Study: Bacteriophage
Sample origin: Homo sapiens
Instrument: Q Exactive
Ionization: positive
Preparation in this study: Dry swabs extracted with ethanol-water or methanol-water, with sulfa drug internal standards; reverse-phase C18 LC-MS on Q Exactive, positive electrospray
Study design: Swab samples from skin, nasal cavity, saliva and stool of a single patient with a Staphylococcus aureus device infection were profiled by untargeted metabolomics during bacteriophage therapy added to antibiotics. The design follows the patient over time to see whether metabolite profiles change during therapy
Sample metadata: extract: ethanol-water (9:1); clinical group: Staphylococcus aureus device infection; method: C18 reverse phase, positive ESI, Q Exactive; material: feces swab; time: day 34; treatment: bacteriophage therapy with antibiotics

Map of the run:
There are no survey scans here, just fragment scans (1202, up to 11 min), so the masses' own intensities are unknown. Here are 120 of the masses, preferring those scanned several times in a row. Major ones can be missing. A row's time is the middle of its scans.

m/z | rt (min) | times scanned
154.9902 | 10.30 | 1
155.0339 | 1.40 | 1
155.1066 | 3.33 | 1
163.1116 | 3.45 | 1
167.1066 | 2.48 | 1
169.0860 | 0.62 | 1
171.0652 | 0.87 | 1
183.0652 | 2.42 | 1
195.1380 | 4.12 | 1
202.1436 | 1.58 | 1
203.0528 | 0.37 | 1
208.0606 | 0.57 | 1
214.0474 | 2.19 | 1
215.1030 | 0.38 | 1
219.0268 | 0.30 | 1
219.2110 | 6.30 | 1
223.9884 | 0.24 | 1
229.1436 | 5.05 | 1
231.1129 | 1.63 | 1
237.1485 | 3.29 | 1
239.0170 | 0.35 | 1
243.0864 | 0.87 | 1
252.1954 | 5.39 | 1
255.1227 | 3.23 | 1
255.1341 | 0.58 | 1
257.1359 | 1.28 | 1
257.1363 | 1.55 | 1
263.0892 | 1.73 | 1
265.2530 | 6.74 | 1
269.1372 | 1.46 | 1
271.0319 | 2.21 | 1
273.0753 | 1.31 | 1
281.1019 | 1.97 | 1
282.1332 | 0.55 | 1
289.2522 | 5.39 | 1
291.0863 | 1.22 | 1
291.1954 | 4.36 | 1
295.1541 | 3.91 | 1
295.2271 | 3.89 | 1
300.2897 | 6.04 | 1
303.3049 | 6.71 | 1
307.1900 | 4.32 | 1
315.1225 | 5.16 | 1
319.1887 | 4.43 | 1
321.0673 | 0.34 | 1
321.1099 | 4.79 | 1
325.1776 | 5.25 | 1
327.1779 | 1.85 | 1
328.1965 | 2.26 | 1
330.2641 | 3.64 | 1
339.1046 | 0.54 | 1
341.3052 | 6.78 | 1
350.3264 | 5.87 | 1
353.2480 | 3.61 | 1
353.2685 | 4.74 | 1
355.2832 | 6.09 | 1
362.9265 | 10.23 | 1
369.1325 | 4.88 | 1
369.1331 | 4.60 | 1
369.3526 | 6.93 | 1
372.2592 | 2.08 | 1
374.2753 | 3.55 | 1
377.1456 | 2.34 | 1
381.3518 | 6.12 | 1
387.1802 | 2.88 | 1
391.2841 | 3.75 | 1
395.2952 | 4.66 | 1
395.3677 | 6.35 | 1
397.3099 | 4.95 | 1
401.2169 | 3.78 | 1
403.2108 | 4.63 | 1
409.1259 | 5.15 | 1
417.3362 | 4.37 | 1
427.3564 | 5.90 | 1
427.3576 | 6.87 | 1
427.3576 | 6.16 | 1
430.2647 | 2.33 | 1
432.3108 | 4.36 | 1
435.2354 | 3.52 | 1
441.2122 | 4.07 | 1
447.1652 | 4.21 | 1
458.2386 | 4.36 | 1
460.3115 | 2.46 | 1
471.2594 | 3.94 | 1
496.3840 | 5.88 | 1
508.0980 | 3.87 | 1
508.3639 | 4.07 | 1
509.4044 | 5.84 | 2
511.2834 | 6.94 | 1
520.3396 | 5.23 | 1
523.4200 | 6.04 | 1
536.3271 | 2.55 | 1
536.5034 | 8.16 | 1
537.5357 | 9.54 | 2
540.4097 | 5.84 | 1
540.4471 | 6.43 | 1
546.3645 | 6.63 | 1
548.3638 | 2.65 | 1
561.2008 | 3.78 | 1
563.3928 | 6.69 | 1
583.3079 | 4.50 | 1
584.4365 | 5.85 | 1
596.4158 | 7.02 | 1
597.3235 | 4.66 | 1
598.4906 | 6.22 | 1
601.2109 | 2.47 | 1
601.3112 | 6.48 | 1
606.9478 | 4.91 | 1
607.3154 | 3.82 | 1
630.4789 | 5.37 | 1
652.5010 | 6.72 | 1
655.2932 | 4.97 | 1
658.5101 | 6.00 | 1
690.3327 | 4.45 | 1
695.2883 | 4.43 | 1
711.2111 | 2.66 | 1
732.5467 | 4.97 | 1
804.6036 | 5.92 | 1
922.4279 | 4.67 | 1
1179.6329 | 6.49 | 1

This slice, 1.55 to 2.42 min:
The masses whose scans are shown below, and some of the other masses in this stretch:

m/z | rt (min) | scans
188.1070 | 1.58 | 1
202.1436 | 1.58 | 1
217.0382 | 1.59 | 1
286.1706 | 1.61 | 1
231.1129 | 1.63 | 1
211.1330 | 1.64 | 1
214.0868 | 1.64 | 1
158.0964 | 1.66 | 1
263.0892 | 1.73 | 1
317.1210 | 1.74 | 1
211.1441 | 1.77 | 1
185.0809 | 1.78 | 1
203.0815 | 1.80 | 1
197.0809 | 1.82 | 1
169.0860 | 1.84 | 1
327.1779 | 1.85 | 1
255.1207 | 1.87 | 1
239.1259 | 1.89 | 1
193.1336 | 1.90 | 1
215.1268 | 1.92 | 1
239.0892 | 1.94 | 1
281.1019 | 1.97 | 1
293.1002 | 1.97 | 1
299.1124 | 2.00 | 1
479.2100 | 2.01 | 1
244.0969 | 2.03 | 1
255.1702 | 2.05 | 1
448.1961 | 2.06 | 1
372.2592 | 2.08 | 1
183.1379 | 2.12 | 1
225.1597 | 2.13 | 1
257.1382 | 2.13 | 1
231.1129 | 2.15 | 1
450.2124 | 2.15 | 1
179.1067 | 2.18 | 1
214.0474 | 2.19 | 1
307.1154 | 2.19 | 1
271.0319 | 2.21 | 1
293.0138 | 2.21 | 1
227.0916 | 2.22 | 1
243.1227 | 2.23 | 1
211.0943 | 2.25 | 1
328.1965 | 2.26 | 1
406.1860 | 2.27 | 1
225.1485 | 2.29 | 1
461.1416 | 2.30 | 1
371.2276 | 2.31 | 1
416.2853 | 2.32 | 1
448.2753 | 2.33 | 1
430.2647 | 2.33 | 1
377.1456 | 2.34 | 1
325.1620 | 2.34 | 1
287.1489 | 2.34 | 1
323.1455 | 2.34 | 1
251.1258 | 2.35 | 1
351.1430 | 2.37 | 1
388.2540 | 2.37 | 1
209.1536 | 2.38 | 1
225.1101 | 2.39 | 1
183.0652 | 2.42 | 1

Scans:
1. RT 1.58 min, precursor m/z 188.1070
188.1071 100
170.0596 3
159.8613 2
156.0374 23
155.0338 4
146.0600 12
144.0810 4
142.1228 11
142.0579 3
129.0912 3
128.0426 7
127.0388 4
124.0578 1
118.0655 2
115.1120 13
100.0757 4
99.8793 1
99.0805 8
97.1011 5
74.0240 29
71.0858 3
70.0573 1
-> Best ion formula, uncertain: C12H14NO+. This spectrum alone may not be enough to confirm it.

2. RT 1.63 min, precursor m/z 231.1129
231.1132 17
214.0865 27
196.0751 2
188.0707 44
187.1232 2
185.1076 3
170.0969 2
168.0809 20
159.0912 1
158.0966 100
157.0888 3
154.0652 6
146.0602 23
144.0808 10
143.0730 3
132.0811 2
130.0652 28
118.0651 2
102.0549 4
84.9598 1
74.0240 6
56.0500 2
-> Putatively Tetrahydroharman-3-carboxylic acid (C13H14N2O2, [M+H]+): CC1NC(C(=O)O)Cc2c1[nH]c1ccccc21 Isomers are not excluded.
Peak assignments: 56.0500 C3H6N+; 74.0240 C2H4NO2+; 102.0549 C4H8NO2+; 118.0651 C8H8N+; 130.0652 C9H8N+ indolylmethyl (quinolinium); 132.0811 C9H10N+ (loss of C4H5NO2); 144.0808 C10H10N+ (loss of C3H5NO2); 146.0602 C9H8NO+ (loss of C4H7NO); 154.0652 C11H8N+ (loss of C2H7NO2); 158.0966 C11H12N+ (loss of C2H3NO2); 159.0912 C10H11N2+ tryptophan immonium; 168.0809 C12H10N+ (loss of CH5NO2); 170.0969 C12H12N+ (loss of CH3NO2); 185.1076 C12H13N2+ (loss of CH2O2); 187.1232 C12H15N2+ (loss of CO2); 188.0707 C11H10NO2+ (loss of C2H5N); 196.0751 C13H10NO+ (loss of H2O + NH3); 214.0865 C13H12NO2+ (loss of NH3); 231.1132 C13H15N2O2+ precursor

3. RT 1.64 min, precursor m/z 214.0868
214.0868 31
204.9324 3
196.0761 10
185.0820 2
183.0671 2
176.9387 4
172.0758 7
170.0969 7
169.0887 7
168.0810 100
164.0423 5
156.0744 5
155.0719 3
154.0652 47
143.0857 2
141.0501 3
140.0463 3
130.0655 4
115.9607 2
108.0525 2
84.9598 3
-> Comes out with scan 2, and the two masses fit one molecule, C13H14N2O2, as [M+H]+ there and [M+H-NH3]+ here. So this ion is probably C13H12NO2+.
Peak assignments: 154.0652 C11H8N+ (loss of C2H4O2); 168.0810 C12H10N+ (loss of CH2O2); 170.0969 C12H12N+ (loss of CO2); 172.0758 C11H10NO+ (loss of C2H2O); 196.0761 C13H10NO+ (loss of H2O); 214.0868 C13H12NO2+ precursor

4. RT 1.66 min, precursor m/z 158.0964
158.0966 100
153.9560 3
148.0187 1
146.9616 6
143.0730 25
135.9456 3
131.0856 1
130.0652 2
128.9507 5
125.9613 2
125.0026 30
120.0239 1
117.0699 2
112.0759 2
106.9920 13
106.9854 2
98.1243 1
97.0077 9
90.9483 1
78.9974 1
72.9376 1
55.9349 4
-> Composition C11H12N+; not identified further. A better scan would help confirm this.

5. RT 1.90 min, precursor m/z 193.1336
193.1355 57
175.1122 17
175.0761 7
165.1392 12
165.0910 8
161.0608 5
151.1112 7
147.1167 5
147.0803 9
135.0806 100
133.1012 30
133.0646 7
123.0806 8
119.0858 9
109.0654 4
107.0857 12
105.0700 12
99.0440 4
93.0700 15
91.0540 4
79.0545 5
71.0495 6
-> Precursor loses CO to 165.1392. Tentative formulas, best first: C11H17N2O+, score 0.67. The first would be C11H16N2O as [M+H]+. If C11H17N2O+: assigned product ions: 165.1392 C10H17N2+, 151.1112 C10H15O+, 147.0803 C10H11O+, 135.0806 C9H11O+, 133.1012 C10H13+, 133.0646 C9H9O+, 123.0806 C8H11O+, 119.0858 C9H11+, 109.0654 C7H9O+, 107.0857 C8H11+, 105.0700 C8H9+, 93.0700 C7H9+, 91.0540 C7H7+, 79.0545 C6H7+, 71.0495 C4H7O+.

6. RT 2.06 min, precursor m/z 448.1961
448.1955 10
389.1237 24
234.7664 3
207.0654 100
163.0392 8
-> Best ion formula, uncertain: C23H30NO8+.
Peak assignments: 163.0392 C9H7O3+; 207.0654 C11H11O4+; 389.1237 C20H21O8+ (loss of C3H9N); 448.1955 C23H30NO8+ precursor

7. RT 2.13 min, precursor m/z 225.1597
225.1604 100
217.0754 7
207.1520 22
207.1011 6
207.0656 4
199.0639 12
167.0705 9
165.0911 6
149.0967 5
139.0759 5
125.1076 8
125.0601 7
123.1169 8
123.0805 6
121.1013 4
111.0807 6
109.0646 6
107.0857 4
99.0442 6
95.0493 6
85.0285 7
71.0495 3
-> Likely formula C12H20N2O2 ([M+H]+, ion C12H21N2O2+). A better scan would help confirm this.
Peak assignments: 71.0495 C4H7O+; 85.0285 C4H5O2+; 95.0493 C6H7O+; 99.0442 C5H7O2+; 107.0857 C8H11+; 109.0646 C7H9O+; 111.0807 C7H11O+; 121.1013 C9H13+; 123.0805 C8H11O+; 123.1169 C9H15+; 125.0601 C7H9O2+; 125.1076 C7H13N2+; 139.0759 C8H11O2+ (loss of C4H10N2); 149.0967 C10H13O+ (loss of C2H8N2O); 165.0911 C10H13O2+ (loss of C2H8N2); 225.1604 C12H21N2O2+ precursor

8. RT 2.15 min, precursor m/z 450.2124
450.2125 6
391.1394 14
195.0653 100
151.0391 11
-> Likely formula C23H32NO8 ([M]+, ion C23H32NO8+).
Candidates for C23H32NO8 [M]+, with the chance of each: COc1cc(C(O)C(CO)Oc2ccc(C(=O)OCC[N+](C)(C)C)cc2OC)ccc1O (in silico) 0.20; none of these 0.80
Peak assignments: 151.0391 C8H7O3+; 195.0653 C10H11O4+; 391.1394 C20H23O8+ (loss of C3H9N); 450.2125 C23H32NO8+ precursor

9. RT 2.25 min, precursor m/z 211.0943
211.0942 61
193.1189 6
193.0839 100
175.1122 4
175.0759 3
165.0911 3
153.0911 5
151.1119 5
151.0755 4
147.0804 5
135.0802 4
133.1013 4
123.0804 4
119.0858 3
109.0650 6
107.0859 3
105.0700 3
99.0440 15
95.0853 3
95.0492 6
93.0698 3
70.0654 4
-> Likely formula C9H16O4 ([M+Na]+, ion C9H16NaO4+).
Candidates for C9H16O4 [M+Na]+, with the chance of each: Azelaic acid, O=C(O)CCCCCCCC(=O)O 0.30; Eucommiol, OCCC1C(CO)=C(CO)CC1O 0.05; none of these 0.65
Peak assignments: 95.0492 C6H7O+; 99.0440 C5H7O2+; 109.0650 C7H9O+; 135.0802 C9H11O+; 153.0911 C9H13O2+; 193.0839 C9H14NaO3+ (loss of H2O); 211.0942 C9H16NaO4+ precursor

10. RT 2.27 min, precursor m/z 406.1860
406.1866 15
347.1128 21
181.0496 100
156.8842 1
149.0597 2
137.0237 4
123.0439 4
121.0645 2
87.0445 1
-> Best ion formula, uncertain: C21H28NO7+.
Peak assignments: 181.0496 C9H9O4+; 347.1128 C18H19O7+ (loss of C3H9N); 406.1866 C21H28NO7+ precursor

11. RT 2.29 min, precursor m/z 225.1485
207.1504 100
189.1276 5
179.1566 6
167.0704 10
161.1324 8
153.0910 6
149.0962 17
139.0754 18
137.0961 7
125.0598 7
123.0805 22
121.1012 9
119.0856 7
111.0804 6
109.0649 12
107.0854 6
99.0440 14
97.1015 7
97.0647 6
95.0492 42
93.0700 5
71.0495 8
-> Likely formula C13H20O3 ([M+H]+, ion C13H21O3+).
Peak assignments: 71.0495 C4H7O+; 93.0700 C7H9+; 95.0492 C6H7O+; 97.0647 C6H9O+; 97.1015 C7H13+; 99.0440 C5H7O2+; 107.0854 C8H11+; 109.0649 C7H9O+; 111.0804 C7H11O+; 119.0856 C9H11+; 121.1012 C9H13+; 123.0805 C8H11O+; 125.0598 C7H9O2+; 137.0961 C9H13O+ (loss of C4H8O2); 139.0754 C8H11O2+ (loss of C5H10O); 149.0962 C10H13O+ (loss of C3H8O2); 153.0910 C9H13O2+ (loss of C4H8O); 161.1324 C12H17+ (loss of CH2O2 + H2O); 167.0704 C9H11O3+ (loss of C4H10); 189.1276 C13H17O+ (loss of 2 H2O)

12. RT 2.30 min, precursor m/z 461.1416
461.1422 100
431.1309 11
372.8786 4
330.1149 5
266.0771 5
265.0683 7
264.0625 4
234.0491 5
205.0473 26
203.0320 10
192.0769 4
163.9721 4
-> Likely formula C21H26O10 ([M+Na]+, ion C21H26NaO10+).
Candidates for C21H26O10 [M+Na]+, with the chance of each: COc1cc(C(O)C(CO)Oc2c(OC)cc(C(=O)C(O)CO)cc2OC)ccc1O (in silico) 0.16; none of these 0.84
Peak assignments: 203.0320 C9H8NaO4+; 205.0473 C9H10NaO4+; 234.0491 C10H11NaO5+•; 264.0625 C13H12O6+•; 265.0683 C11H14NaO6+; 266.0771 C11H15NaO6+•; 431.1309 C20H24NaO9+ (loss of CH2O); 461.1422 C21H26NaO10+ precursor

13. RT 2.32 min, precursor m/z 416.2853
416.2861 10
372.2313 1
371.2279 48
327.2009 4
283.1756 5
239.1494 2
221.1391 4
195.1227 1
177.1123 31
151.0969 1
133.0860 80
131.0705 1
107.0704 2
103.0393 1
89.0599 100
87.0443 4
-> Likely formula C18H38O9 ([M+NH4]+, ion C18H42NO9+).
Candidates for C18H38O9 [M+NH4]+, with the chance of each: 3,6,9,12,15,18,21,24-octaoxahexacosan-1-ol, CCOCCOCCOCCOCCOCCOCCOCCOCCO 0.41; none of these 0.59
Peak assignments: 89.0599 C4H9O2+; 133.0860 C6H13O3+; 177.1123 C8H17O4+; 221.1391 C10H21O5+; 283.1756 C12H27O7+; 371.2279 C16H35O9+ (loss of C2H7N); 416.2861 C18H42NO9+ precursor

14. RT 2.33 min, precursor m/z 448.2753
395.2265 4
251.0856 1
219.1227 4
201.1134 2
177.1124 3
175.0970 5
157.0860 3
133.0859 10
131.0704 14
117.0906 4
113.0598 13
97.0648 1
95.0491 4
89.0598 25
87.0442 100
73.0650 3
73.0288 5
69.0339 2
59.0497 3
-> Best ion formula, uncertain: C18H42NO11+.
Peak assignments: 73.0288 C3H5O2+; 87.0442 C4H7O2+; 89.0598 C4H9O2+; 95.0491 C6H7O+; 113.0598 C6H9O2+; 117.0906 C6H13O2+; 131.0704 C6H11O3+; 133.0859 C6H13O3+; 175.0970 C8H15O4+; 219.1227 C10H19O5+

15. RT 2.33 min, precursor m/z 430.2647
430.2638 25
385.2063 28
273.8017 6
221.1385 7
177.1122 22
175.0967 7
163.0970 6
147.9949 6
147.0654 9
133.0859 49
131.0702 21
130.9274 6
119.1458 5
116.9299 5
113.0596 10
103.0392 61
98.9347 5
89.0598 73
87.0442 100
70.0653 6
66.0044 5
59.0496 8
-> [M+NH4]+ of C18H36O10; best candidate, uncertain: CCOC(=O)COCCOCCOCCOCCOCCOCCOCCO. Likely class: Carboxylic acids and derivatives.
Candidates for C18H36O10 [M+NH4]+, with the chance of each: CCOC(=O)COCCOCCOCCOCCOCCOCCOCCO 0.67; COC(=O)CCOCCOCCOCCOCCOCCOCCOCCO 0.05; none of these 0.28
Peak assignments: 59.0496 C3H7O+; 87.0442 C4H7O2+; 89.0598 C4H9O2+; 103.0392 C4H7O3+; 113.0596 C6H9O2+; 131.0702 C6H11O3+; 133.0859 C6H13O3+; 147.0654 C6H11O4+; 163.0970 C7H15O4+; 175.0967 C8H15O4+; 177.1122 C8H17O4+; 221.1385 C10H21O5+; 385.2063 C16H33O10+ (loss of C2H7N); 430.2638 C18H40NO10+ precursor

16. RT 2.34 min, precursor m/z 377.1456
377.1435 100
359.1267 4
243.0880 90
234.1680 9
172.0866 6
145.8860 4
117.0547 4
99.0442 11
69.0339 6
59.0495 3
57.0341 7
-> C17H20N4O6, seen as [M+H]+. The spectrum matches Riboflavin, c12cc(C)c(C)cc1n(CC(O)C(O)C(O)CO)c1nc(=O)nc(O)c-1n2 (MSI level 2). Regioisomers cannot be ruled out by MS2.
Peak assignments: 57.0341 C3H5O+; 59.0495 C3H7O+; 69.0339 C4H5O+; 99.0442 C5H7O2+; 117.0547 C5H9O3+; 172.0866 C10H10N3+; 243.0880 C12H11N4O2+ (piece *n1c2nc(=O)nc(O)c-2nc2cc(C)c(C)cc21); 377.1435 C17H21N4O6+ precursor

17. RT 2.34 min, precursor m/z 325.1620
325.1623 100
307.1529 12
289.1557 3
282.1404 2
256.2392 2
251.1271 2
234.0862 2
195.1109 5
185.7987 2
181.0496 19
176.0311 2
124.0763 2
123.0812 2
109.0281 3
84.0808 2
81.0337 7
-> Composition C15H26NaO6+; not identified further. A better scan would help confirm this.

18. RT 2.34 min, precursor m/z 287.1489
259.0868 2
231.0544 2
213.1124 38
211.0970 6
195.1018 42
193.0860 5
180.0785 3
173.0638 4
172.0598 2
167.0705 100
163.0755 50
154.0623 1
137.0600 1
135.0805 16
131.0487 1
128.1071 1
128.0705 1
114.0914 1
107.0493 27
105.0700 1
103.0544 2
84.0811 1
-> [M+H]+ of C14H22O6; best candidate, uncertain: COc1cc(CCCO)cc(OC)c1OC(CO)CO.
Candidates for C14H22O6 [M+H]+, with the chance of each: COc1cc(CCCO)cc(OC)c1OC(CO)CO 0.68; none of these 0.32
Peak assignments: 107.0493 C7H7O+; 135.0805 C9H11O+; 167.0705 C9H11O3+; 193.0860 C11H13O3+; 195.1018 C11H15O3+ (loss of C3H8O3); 211.0970 C11H15O4+ (loss of C3H8O2); 213.1124 C11H17O4+ (loss of C3H6O2)

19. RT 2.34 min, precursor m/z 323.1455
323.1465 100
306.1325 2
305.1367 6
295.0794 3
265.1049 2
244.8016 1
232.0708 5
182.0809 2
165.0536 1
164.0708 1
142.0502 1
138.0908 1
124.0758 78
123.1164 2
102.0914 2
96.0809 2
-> Best ion formula, uncertain: C15H24NaO6+. A better scan would help confirm this.

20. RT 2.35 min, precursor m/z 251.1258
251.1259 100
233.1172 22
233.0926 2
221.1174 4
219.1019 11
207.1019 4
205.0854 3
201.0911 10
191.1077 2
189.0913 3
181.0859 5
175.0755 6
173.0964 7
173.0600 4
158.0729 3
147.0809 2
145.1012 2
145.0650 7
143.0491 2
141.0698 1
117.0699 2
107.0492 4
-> Small ions: 145.1012 C11H13+, 117.0699 C9H9+.

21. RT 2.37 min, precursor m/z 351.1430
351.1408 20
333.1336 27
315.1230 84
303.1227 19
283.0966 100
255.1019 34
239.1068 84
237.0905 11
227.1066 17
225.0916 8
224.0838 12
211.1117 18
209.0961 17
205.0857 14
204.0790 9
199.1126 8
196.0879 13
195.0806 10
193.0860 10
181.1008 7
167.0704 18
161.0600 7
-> Best ion formula, uncertain: C18H23O7+. This ion alone may not settle the call.
Peak assignments: 161.0600 C10H9O2+; 167.0704 C9H11O3+; 181.1008 C14H13+; 193.0860 C11H13O3+; 196.0879 C14H12O+•; 199.1126 C14H15O+; 205.0857 C12H13O3+; 209.0961 C15H13O+; 211.1117 C15H15O+; 224.0838 C15H12O2+•; 225.0916 C15H13O2+; 227.1066 C15H15O2+; 237.0905 C16H13O2+; 239.1068 C16H15O2+; 255.1019 C16H15O3+; 283.0966 C17H15O4+; 303.1227 C17H19O5+ (loss of CH4O2); 315.1230 C18H19O5+ (loss of 2 H2O); 333.1336 C18H21O6+ (loss of H2O); 351.1408 C18H23O7+ precursor

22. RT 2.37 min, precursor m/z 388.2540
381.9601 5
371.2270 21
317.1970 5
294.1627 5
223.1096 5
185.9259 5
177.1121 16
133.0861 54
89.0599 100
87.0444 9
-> Likely Octaethylene glycol, OCCOCCOCCOCCOCCOCCOCCOCCO (C16H34O9, [M+NH4]+).
Candidates for C16H34O9 [M+NH4]+, with the chance of each: Octaethylene glycol, OCCOCCOCCOCCOCCOCCOCCOCCO 0.89; none of these 0.11
Peak assignments: 87.0444 C4H7O2+; 89.0599 C4H9O2+ (piece *CCOCCO); 133.0861 C6H13O3+ (piece *CCOCCOCCO); 177.1121 C8H17O4+ (piece *CCOCCOCCOCCO); 317.1970 C16H29O6+; 371.2270 C16H35O9+ (loss of NH3)

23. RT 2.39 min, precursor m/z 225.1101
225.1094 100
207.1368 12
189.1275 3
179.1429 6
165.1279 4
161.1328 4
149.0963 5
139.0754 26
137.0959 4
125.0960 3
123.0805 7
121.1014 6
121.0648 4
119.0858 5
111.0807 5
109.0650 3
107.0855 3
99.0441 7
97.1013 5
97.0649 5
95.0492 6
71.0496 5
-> Best ion formula, uncertain: C10H18NaO4+. This spectrum alone may not be enough to confirm it.
Peak assignments: 71.0496 C4H7O+; 95.0492 C6H7O+; 97.0649 C6H9O+; 97.1013 C7H13+; 99.0441 C5H7O2+; 107.0855 C8H11+; 109.0650 C7H9O+; 111.0807 C7H11O+; 119.0858 C9H11+; 121.0648 C8H9O+; 121.1014 C9H13+; 123.0805 C8H11O+; 125.0960 C8H13O+; 137.0959 C9H13O+; 139.0754 C8H11O2+; 149.0963 C10H13O+; 225.1094 C10H18NaO4+ precursor

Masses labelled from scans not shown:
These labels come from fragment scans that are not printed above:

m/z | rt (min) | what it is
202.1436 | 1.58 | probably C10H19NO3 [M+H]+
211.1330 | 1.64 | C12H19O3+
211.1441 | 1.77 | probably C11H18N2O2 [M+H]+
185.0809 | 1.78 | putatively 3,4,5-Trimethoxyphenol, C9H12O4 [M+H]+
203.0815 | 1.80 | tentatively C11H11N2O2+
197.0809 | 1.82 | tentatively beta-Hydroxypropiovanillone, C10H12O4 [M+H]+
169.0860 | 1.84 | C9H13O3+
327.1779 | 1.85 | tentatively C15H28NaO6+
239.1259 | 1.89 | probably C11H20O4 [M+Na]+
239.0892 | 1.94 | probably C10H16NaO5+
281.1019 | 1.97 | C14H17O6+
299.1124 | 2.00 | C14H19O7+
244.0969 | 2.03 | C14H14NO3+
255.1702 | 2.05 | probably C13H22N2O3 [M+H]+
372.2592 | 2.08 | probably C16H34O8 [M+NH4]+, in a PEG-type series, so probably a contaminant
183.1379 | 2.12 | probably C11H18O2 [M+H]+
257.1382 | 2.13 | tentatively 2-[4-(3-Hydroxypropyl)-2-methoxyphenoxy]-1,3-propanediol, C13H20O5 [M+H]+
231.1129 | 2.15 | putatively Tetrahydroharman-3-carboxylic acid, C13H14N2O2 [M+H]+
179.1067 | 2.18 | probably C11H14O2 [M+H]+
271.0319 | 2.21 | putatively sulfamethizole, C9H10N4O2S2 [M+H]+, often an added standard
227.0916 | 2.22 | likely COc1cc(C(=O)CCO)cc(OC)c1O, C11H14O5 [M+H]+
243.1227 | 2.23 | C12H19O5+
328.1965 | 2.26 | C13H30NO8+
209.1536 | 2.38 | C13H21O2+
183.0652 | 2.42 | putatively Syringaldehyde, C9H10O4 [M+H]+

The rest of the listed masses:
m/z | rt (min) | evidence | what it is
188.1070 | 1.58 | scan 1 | tentatively C12H14NO+
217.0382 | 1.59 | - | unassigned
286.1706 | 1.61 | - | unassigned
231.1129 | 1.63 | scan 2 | putatively Tetrahydroharman-3-carboxylic acid, C13H14N2O2 [M+H]+
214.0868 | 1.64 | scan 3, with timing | probably [M+H-NH3]+ of the molecule that gives 231.1129 (putatively Tetrahydroharman-3-carboxylic acid)
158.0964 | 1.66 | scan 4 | probably C11H12N+
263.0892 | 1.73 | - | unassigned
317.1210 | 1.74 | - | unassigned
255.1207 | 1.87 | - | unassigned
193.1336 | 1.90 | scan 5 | unassigned
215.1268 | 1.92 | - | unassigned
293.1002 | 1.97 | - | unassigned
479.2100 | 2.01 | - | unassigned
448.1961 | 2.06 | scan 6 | tentatively C23H30NO8+
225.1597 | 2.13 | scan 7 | probably C12H20N2O2 [M+H]+
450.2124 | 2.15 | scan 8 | probably C23H32NO8 [M]+
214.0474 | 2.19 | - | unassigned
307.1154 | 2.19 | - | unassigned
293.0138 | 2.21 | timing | probably [M+Na]+ of the molecule that gives 271.0319 (putatively sulfamethizole), often an added standard
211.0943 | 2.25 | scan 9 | probably C9H16O4 [M+Na]+
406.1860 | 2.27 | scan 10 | tentatively C21H28NO7+
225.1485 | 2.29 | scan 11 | probably C13H20O3 [M+H]+
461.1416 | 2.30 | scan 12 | probably C21H26O10 [M+Na]+
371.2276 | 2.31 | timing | probably [M+H]+ of the molecule that gives 388.2540 (likely Octaethylene glycol), usually a lab contaminant
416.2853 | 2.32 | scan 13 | probably C18H38O9 [M+NH4]+, in a PEG-type series, so probably a contaminant
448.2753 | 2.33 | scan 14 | tentatively C18H42NO11+, in a PEG-type series, so probably a contaminant
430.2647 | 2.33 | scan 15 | tentatively CCOC(=O)COCCOCCOCCOCCOCCOCCOCCO, C18H36O10 [M+NH4]+, usually a lab contaminant
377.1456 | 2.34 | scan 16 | putatively Riboflavin, C17H20N4O6 [M+H]+
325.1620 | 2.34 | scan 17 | probably C15H26NaO6+
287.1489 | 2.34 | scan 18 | tentatively COc1cc(CCCO)cc(OC)c1OC(CO)CO, C14H22O6 [M+H]+
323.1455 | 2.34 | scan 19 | tentatively C15H24NaO6+
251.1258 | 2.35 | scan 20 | unassigned
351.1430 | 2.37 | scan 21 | tentatively C18H23O7+
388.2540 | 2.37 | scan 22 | likely Octaethylene glycol, C16H34O9 [M+NH4]+, usually a lab contaminant
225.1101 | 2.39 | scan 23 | tentatively C10H18NaO4+

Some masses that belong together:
- At 1.63 min, 2 masses probably come from one molecule, putatively Tetrahydroharman-3-carboxylic acid (C13H14N2O2): 231.1129 [M+H]+ and 214.0868 [M+H-NH3]+.
- At 2.21 min, 2 masses probably come from one molecule, putatively sulfamethizole (C9H10N4O2S2), often an added standard: 271.0319 [M+H]+ and 293.0138 [M+Na]+.
- At 2.37 min, 2 masses probably come from one molecule, likely Octaethylene glycol (C16H34O9), usually a lab contaminant: 388.2540 [M+NH4]+ and 371.2276 [M+H]+.